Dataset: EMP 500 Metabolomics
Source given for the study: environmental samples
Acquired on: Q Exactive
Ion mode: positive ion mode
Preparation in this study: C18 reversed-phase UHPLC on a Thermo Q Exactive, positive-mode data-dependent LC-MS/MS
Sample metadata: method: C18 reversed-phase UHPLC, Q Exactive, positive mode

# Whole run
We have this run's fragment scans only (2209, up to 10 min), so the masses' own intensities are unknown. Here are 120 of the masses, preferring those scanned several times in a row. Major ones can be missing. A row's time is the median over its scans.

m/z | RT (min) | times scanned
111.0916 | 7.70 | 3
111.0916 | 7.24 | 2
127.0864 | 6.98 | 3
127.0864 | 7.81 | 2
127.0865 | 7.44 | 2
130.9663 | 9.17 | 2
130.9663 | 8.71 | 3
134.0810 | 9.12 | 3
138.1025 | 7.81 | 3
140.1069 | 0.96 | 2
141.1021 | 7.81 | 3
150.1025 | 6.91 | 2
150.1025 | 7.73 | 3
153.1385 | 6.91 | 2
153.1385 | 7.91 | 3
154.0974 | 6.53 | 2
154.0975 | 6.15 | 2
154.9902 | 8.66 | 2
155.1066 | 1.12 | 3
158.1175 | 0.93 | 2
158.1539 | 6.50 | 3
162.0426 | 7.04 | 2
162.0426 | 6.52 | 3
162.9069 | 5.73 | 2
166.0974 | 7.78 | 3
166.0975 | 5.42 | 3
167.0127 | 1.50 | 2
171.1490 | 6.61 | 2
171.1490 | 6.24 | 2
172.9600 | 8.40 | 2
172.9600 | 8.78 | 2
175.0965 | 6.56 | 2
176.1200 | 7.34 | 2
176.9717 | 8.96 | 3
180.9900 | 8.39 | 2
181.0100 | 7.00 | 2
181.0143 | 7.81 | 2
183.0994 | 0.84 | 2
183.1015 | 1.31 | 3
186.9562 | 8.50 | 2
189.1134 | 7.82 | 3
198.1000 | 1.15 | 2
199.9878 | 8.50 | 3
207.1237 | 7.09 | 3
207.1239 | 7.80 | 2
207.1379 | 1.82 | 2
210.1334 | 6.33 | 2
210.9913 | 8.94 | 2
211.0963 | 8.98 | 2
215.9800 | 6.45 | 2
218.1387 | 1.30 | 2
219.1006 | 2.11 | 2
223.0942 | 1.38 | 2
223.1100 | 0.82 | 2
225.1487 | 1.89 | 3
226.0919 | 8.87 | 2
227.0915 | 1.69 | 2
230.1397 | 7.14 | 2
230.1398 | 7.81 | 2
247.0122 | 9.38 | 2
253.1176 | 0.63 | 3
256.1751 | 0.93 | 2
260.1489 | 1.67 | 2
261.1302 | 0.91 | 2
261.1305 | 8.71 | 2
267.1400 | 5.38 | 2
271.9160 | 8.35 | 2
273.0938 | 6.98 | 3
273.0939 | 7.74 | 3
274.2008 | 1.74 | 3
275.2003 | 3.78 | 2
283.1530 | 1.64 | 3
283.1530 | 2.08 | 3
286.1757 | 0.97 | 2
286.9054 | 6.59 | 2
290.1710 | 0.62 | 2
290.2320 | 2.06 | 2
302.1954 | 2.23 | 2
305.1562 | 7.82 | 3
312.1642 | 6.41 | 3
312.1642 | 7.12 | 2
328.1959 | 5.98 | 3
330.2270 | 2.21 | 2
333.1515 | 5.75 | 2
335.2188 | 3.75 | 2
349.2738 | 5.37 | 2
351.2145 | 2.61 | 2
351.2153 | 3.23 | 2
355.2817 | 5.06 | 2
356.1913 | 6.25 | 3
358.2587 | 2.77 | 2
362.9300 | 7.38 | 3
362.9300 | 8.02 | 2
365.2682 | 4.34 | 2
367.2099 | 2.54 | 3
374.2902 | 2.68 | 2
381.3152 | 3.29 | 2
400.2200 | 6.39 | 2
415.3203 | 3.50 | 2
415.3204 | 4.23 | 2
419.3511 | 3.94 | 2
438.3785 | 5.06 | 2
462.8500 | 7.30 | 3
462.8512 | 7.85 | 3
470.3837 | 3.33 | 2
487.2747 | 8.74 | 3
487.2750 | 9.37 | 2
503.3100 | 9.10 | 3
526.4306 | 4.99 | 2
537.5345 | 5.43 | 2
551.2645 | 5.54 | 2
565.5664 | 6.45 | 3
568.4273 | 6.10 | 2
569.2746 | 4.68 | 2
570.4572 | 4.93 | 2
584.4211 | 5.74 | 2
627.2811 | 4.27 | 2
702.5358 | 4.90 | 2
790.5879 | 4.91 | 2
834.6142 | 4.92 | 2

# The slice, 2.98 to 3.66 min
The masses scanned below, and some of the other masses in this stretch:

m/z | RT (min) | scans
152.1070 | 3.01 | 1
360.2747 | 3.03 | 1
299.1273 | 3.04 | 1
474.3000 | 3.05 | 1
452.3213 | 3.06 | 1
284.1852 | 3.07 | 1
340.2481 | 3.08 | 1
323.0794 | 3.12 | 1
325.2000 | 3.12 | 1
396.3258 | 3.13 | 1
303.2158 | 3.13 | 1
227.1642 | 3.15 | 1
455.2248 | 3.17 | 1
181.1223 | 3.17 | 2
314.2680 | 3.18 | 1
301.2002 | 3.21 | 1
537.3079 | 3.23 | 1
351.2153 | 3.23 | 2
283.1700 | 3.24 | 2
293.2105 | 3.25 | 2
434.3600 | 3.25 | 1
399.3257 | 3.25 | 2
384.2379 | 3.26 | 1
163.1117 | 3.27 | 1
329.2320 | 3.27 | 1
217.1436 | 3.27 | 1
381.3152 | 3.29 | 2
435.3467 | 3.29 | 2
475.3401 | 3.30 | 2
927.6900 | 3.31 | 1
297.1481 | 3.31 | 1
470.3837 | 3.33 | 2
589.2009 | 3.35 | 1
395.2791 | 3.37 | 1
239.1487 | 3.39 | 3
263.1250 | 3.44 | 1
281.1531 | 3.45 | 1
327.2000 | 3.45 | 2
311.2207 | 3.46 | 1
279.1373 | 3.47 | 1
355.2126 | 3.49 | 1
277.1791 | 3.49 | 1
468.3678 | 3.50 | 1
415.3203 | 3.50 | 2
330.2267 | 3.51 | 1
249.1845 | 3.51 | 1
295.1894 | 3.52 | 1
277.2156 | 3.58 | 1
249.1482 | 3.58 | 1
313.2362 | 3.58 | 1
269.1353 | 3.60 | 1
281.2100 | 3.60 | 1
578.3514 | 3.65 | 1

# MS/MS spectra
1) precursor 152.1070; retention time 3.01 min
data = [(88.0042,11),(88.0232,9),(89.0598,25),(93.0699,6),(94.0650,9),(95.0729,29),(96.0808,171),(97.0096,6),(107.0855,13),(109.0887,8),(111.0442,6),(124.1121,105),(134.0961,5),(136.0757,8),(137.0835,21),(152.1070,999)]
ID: Fragments: 124.1121 C8H14N+, 107.0855 C8H11+, 96.0808 C6H10N+, 94.0650 C6H8N+. Ion C9H14NO+, likely [M+H]+ of C9H13NO; structure open.

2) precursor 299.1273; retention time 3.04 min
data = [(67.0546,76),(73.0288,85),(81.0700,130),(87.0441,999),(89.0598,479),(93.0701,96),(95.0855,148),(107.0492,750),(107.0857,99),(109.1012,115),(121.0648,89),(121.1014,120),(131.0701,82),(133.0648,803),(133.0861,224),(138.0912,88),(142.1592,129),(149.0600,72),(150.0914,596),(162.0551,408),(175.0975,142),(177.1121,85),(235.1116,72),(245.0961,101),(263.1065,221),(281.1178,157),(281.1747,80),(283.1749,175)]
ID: Assigned product ions: 133.0648 C9H9O+, 107.0492 C7H7O+, 87.0441 C4H7O2+. [M+H]+ of C18H18O4; best candidate, uncertain: Enterolactone, O=C1OCC(Cc2cccc(O)c2)C1Cc1cccc(O)c1.
Possible structures for C18H18O4 [M+H]+ (probability): Enterolactone, O=C1OCC(Cc2cccc(O)c2)C1Cc1cccc(O)c1, p=0.63 | 3,4-bis[(4-hydroxyphenyl)methyl]oxolan-2-one, O=C1OCC(Cc2ccc(O)cc2)C1Cc1ccc(O)cc1, p=0.07 | something else, p=0.30

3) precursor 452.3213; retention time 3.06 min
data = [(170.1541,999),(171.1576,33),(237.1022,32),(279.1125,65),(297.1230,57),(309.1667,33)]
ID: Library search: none. Ranked ion formulas (unconfirmed): C22H46NO8+ 0.21. Low-mass fragments fit 170.1541 C10H20NO+.

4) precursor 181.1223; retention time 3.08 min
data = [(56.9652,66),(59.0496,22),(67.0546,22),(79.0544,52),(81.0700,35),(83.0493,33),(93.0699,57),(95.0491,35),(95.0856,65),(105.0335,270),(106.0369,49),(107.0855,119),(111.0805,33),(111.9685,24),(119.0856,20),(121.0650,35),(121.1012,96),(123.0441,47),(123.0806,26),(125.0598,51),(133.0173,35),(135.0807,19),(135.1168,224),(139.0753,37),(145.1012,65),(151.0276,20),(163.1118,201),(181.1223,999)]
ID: Assigned ions: 163.1118 C11H15O+, 145.1012 C11H13+, 135.1168 C10H15+, 121.1012 C9H13+, 107.0855 C8H11+, 95.0856 C7H11+. Composition C11H17O2+; not identified further.

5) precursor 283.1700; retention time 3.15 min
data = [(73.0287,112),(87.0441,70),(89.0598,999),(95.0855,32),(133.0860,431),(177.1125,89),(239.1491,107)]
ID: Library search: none. No confident formula. Low-mass fragments fit 133.0860 C6H13O3+, 89.0598 C4H9O2+, 87.0441 C4H7O2+, 73.0287 C3H5O2+. Possible markers: 133.0860 (polyethylene glycol unit), 89.0598 (polyethylene glycol unit).

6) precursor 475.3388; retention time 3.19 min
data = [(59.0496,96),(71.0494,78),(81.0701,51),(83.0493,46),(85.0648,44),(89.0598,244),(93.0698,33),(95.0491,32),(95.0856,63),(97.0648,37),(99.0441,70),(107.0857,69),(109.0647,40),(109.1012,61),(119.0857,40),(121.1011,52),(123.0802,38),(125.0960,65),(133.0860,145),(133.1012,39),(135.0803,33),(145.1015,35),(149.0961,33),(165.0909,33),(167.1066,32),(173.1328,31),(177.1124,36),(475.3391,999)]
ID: Best ion formula, uncertain: C29H47O5+. Another ion of the same compound would help confirm this.

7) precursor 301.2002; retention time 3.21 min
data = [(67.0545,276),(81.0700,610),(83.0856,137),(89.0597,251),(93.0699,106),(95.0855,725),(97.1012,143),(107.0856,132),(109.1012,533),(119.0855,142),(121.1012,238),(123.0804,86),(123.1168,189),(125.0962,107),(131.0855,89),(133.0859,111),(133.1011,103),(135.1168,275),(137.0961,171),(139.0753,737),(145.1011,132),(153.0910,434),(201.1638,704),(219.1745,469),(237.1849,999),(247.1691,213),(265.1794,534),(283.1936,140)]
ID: Peaks explained: 265.1794 C16H25O3+, 237.1849 C15H25O2+, 201.1638 C15H21+, 109.1012 C8H13+, 95.0855 C7H11+, 81.0700 C6H9+. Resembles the [M+H]+ spectrum of a known compound (O=C(O)CCCCCCCCCCC(=O)CCCCC(=O)O, m/z 315.2166); the precursor differs by -CH2. That gives C16H28O5 ([M+H]+). Treat the relationship as a lead only.

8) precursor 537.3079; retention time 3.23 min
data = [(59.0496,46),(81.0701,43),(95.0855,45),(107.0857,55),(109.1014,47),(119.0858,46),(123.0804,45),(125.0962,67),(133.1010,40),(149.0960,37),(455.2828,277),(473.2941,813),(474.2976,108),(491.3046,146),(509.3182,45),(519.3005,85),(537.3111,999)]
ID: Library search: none. Ranked ion formulas (unconfirmed): C28H46N2O6P+ 0.24. Losses from the precursor: CH2O2 to 491.3046, CH2O2 + H2O to 473.2941. Low-mass fragments fit 125.0962 C8H13O+, 119.0858 C9H11+, 109.1014 C8H13+, 107.0857 C8H11+, 59.0496 C3H7O+.

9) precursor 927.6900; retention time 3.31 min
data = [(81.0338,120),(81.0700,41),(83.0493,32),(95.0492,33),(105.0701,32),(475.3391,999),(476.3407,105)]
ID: Ion C54H96NaO10+, likely [2M+Na]+ of C27H48O5; structure open. Likely class: Steroids and steroid derivatives. Another ion of the same compound would help confirm this.

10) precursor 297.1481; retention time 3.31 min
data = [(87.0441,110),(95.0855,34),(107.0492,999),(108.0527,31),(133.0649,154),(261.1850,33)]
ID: Assigned product ions: 133.0649 C9H9O+, 107.0492 C7H7O+, 95.0855 C7H11+, 87.0441 C4H7O2+. Level 3: related to the [M+H]+ ion of 1,7-bis(4-hydroxyphenyl)heptan-3-one, O=C(CCCCc1ccc(O)cc1)CCc1ccc(O)cc1, with -H2 (-2.0157 Da). Formula C19H20O3, [M+H]+. Reads as two fewer hydrogens (one more ring or double bond). The formula is firmer than the structure.

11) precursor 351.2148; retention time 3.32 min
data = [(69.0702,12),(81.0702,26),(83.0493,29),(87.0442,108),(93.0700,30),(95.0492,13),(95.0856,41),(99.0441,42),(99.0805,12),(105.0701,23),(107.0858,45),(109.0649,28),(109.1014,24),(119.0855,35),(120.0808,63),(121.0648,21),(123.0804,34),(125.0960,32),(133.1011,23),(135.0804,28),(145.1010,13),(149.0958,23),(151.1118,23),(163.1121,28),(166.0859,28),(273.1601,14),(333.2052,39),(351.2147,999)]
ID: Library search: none. No confident formula. Losses from the precursor: H2O to 333.2052. Low-mass fragments fit 120.0808 C8H10N+, 107.0858 C8H11+, 99.0441 C5H7O2+, 95.0856 C7H11+, 87.0442 C4H7O2+. Possible markers: 120.0808 (phenylalanine immonium).

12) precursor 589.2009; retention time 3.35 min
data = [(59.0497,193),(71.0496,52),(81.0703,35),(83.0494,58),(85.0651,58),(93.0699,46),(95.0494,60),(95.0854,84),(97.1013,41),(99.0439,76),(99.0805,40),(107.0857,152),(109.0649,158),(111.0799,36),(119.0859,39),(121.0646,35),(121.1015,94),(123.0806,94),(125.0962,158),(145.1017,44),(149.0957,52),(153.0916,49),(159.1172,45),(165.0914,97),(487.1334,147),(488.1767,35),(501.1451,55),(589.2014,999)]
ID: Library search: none. Ranked ion formulas (unconfirmed): C40H29O5+ 0.17. Low-mass fragments fit 125.0962 C8H13O+, 121.1015 C9H13+, 109.0649 C7H9O+, 107.0857 C8H11+, 59.0497 C3H7O+.

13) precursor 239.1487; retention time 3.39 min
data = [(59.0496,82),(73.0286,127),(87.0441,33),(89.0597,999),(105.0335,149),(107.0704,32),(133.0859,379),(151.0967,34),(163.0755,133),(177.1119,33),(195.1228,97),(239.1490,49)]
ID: Fragments: 133.0859 C6H13O3+, 89.0597 C4H9O2+. [M+H]+ of C10H22O6; best candidate, uncertain: pentaethylene glycol, OCCOCCOCCOCCOCCO.
Possible structures for C10H22O6 [M+H]+ (probability): pentaethylene glycol, OCCOCCOCCOCCOCCO, p=0.66 | something else, p=0.34

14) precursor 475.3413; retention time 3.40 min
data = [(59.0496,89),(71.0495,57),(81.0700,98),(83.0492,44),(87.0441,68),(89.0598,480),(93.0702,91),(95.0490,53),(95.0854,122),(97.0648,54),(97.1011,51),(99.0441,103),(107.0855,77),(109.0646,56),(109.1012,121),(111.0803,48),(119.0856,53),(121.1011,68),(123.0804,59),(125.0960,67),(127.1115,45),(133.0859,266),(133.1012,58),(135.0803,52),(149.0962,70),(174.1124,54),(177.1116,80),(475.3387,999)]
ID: Elutes with scan 9, and together they fit one molecule, C27H48O5, as [2M+Na]+ there and [M+Na]+ here. From this scan alone: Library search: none. No confident formula. Low-mass fragments fit 133.0859 C6H13O3+, 109.1012 C8H13+, 99.0441 C5H7O2+, 95.0854 C7H11+, 89.0598 C4H9O2+. Possible markers: 133.0859 (polyethylene glycol unit), 89.0598 (polyethylene glycol unit).

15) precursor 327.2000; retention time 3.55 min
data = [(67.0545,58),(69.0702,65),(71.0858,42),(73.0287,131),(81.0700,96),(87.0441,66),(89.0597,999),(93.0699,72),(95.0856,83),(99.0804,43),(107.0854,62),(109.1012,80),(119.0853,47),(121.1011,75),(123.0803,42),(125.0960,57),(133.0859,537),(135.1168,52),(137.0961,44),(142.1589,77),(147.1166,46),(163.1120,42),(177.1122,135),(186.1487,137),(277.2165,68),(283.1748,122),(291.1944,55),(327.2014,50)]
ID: [M+H]+ of C14H30O8, probably heptaethylene glycol, OCCOCCOCCOCCOCCOCCOCCO. This scan alone may not settle the call.
Possible structures for C14H30O8 [M+H]+ (probability): heptaethylene glycol, OCCOCCOCCOCCOCCOCCOCCO, p=0.73 | something else, p=0.27

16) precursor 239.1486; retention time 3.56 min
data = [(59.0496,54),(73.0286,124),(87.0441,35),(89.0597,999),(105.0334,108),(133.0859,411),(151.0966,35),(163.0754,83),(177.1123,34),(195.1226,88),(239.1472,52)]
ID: Peaks explained: 133.0859 C6H13O3+, 89.0597 C4H9O2+. [M+H]+ of C10H22O6; best candidate, uncertain: pentaethylene glycol, OCCOCCOCCOCCOCCO.
Possible structures for C10H22O6 [M+H]+ (probability): pentaethylene glycol, OCCOCCOCCOCCOCCO, p=0.66 | something else, p=0.34

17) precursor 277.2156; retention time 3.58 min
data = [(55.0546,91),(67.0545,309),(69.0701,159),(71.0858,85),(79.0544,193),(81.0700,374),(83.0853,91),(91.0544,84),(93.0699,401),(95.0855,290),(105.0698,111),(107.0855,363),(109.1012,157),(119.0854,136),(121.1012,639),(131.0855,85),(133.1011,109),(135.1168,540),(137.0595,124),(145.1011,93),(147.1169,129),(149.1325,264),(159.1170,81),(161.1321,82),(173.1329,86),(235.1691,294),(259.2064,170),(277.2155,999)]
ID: Fragment formulas: 135.1168 C10H15+, 121.1012 C9H13+. Composition C18H29O2+; not identified further.

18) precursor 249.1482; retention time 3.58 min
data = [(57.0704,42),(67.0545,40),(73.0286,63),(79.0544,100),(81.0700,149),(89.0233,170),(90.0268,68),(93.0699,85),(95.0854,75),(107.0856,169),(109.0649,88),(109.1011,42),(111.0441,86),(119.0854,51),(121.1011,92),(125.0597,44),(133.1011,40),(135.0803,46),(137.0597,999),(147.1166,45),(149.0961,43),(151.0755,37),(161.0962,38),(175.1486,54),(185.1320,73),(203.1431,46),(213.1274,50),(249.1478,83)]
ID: Assigned product ions: 137.0597 C8H9O2+, 121.1011 C9H13+, 107.0856 C8H11+, 89.0233 C3H5O3+, 81.0700 C6H9+, 79.0544 C6H7+. Composition C15H21O3+; not identified further.

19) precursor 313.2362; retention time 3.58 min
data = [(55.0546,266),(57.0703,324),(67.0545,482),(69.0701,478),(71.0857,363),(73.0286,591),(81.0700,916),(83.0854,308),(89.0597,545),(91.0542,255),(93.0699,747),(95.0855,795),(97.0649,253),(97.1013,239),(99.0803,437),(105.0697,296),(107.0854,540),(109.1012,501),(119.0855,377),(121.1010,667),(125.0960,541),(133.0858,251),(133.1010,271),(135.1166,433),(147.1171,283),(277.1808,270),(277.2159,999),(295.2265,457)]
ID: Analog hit: FA 18:2;O3 | [M+H-H2O]+ | delta +2.0157 | +H2. Ion formula C18H33O4+. Treat the relationship as a lead only.

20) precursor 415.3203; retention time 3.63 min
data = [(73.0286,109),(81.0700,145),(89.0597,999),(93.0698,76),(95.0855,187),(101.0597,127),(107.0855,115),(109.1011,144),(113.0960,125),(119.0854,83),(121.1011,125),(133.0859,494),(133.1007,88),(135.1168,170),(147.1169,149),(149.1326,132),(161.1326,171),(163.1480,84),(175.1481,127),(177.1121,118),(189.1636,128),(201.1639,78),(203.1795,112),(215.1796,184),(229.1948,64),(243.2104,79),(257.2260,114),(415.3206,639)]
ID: Fragments: 215.1796 C16H23+, 95.0855 C7H11+. Composition C27H43O3+; not identified further.

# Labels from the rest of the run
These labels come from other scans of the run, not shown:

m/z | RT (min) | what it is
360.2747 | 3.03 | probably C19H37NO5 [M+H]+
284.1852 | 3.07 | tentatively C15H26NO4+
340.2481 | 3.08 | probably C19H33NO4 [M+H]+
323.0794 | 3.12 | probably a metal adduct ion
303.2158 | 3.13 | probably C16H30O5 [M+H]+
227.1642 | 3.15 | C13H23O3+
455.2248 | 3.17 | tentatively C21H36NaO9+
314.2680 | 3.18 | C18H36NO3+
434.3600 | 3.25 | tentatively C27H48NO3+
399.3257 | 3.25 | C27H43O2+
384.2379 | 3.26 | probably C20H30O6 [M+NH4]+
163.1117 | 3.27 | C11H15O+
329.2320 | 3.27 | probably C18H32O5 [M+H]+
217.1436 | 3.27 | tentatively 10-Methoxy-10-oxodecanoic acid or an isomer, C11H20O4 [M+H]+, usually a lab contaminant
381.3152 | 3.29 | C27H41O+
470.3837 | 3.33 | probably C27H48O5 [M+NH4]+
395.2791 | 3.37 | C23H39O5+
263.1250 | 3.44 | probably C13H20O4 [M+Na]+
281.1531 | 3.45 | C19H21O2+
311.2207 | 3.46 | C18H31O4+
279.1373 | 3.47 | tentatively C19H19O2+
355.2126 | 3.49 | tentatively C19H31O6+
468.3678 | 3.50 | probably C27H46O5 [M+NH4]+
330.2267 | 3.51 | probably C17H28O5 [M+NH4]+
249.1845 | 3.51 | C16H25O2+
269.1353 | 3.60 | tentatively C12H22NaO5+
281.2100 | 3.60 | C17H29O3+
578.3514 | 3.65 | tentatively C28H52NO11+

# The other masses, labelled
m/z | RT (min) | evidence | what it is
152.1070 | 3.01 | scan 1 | probably C9H13NO [M+H]+
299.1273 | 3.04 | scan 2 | tentatively Enterolactone, C18H18O4 [M+H]+
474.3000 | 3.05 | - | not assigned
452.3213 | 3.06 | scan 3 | not assigned
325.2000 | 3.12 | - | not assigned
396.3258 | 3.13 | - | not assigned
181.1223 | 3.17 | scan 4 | C11H17O2+
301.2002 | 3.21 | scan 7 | probably C16H28O5 [M+H]+
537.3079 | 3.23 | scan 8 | not assigned
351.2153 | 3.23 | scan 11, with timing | probably [M+Na]+ of the molecule that gives 329.2320 (C18H32O5)
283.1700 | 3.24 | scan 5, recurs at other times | not assigned (perhaps background, or a peak's tail)
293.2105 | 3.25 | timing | probably [M+H-2H2O]+ of the molecule that gives 329.2320 (C18H32O5)
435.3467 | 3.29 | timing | probably [M+H-H2O]+ of the molecule that gives 470.3837 (C27H48O5)
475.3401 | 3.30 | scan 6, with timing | tentatively C29H47O5+, though it may just be [M+Na]+ of the molecule that gives 470.3837 (C27H48O5)
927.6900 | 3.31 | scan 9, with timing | probably [2M+Na]+ of the molecule that gives 470.3837 (C27H48O5)
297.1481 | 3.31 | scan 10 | probably C19H20O3 [M+H]+
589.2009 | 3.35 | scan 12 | not assigned
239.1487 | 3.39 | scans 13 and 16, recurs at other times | tentatively pentaethylene glycol, C10H22O6 [M+H]+, usually a lab contaminant (perhaps background, or a peak's tail)
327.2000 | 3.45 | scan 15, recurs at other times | likely heptaethylene glycol, C14H30O8 [M+H]+, usually a lab contaminant (perhaps background, or a peak's tail)
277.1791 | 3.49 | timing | probably [M+H-2H2O]+ of the molecule that gives 330.2267 (C17H28O5)
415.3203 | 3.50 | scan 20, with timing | probably [M+H-2H2O]+ of the molecule that gives 468.3678 (C27H46O5)
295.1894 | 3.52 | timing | probably [M+H-H2O]+ of the molecule that gives 330.2267 (C17H28O5)
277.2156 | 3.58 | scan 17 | C18H29O2+
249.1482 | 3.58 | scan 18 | C15H21O3+
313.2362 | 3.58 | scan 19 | C18H33O4+

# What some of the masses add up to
- At 3.27 min, 3 masses probably come from one molecule, C18H32O5: 329.2320 [M+H]+, 351.2153 [M+Na]+ and 293.2105 [M+H-2H2O]+.
- At 3.33 min, 3 masses probably come from one molecule, C27H48O5: 470.3837 [M+NH4]+, 435.3467 [M+H-H2O]+ and 927.6900 [2M+Na]+.
- At 3.50 min, 2 masses probably come from one molecule, C27H46O5: 468.3678 [M+NH4]+ and 415.3203 [M+H-2H2O]+.
- At 3.51 min, 3 masses probably come from one molecule, C17H28O5: 330.2267 [M+NH4]+, 295.1894 [M+H-H2O]+ and 277.1791 [M+H-2H2O]+.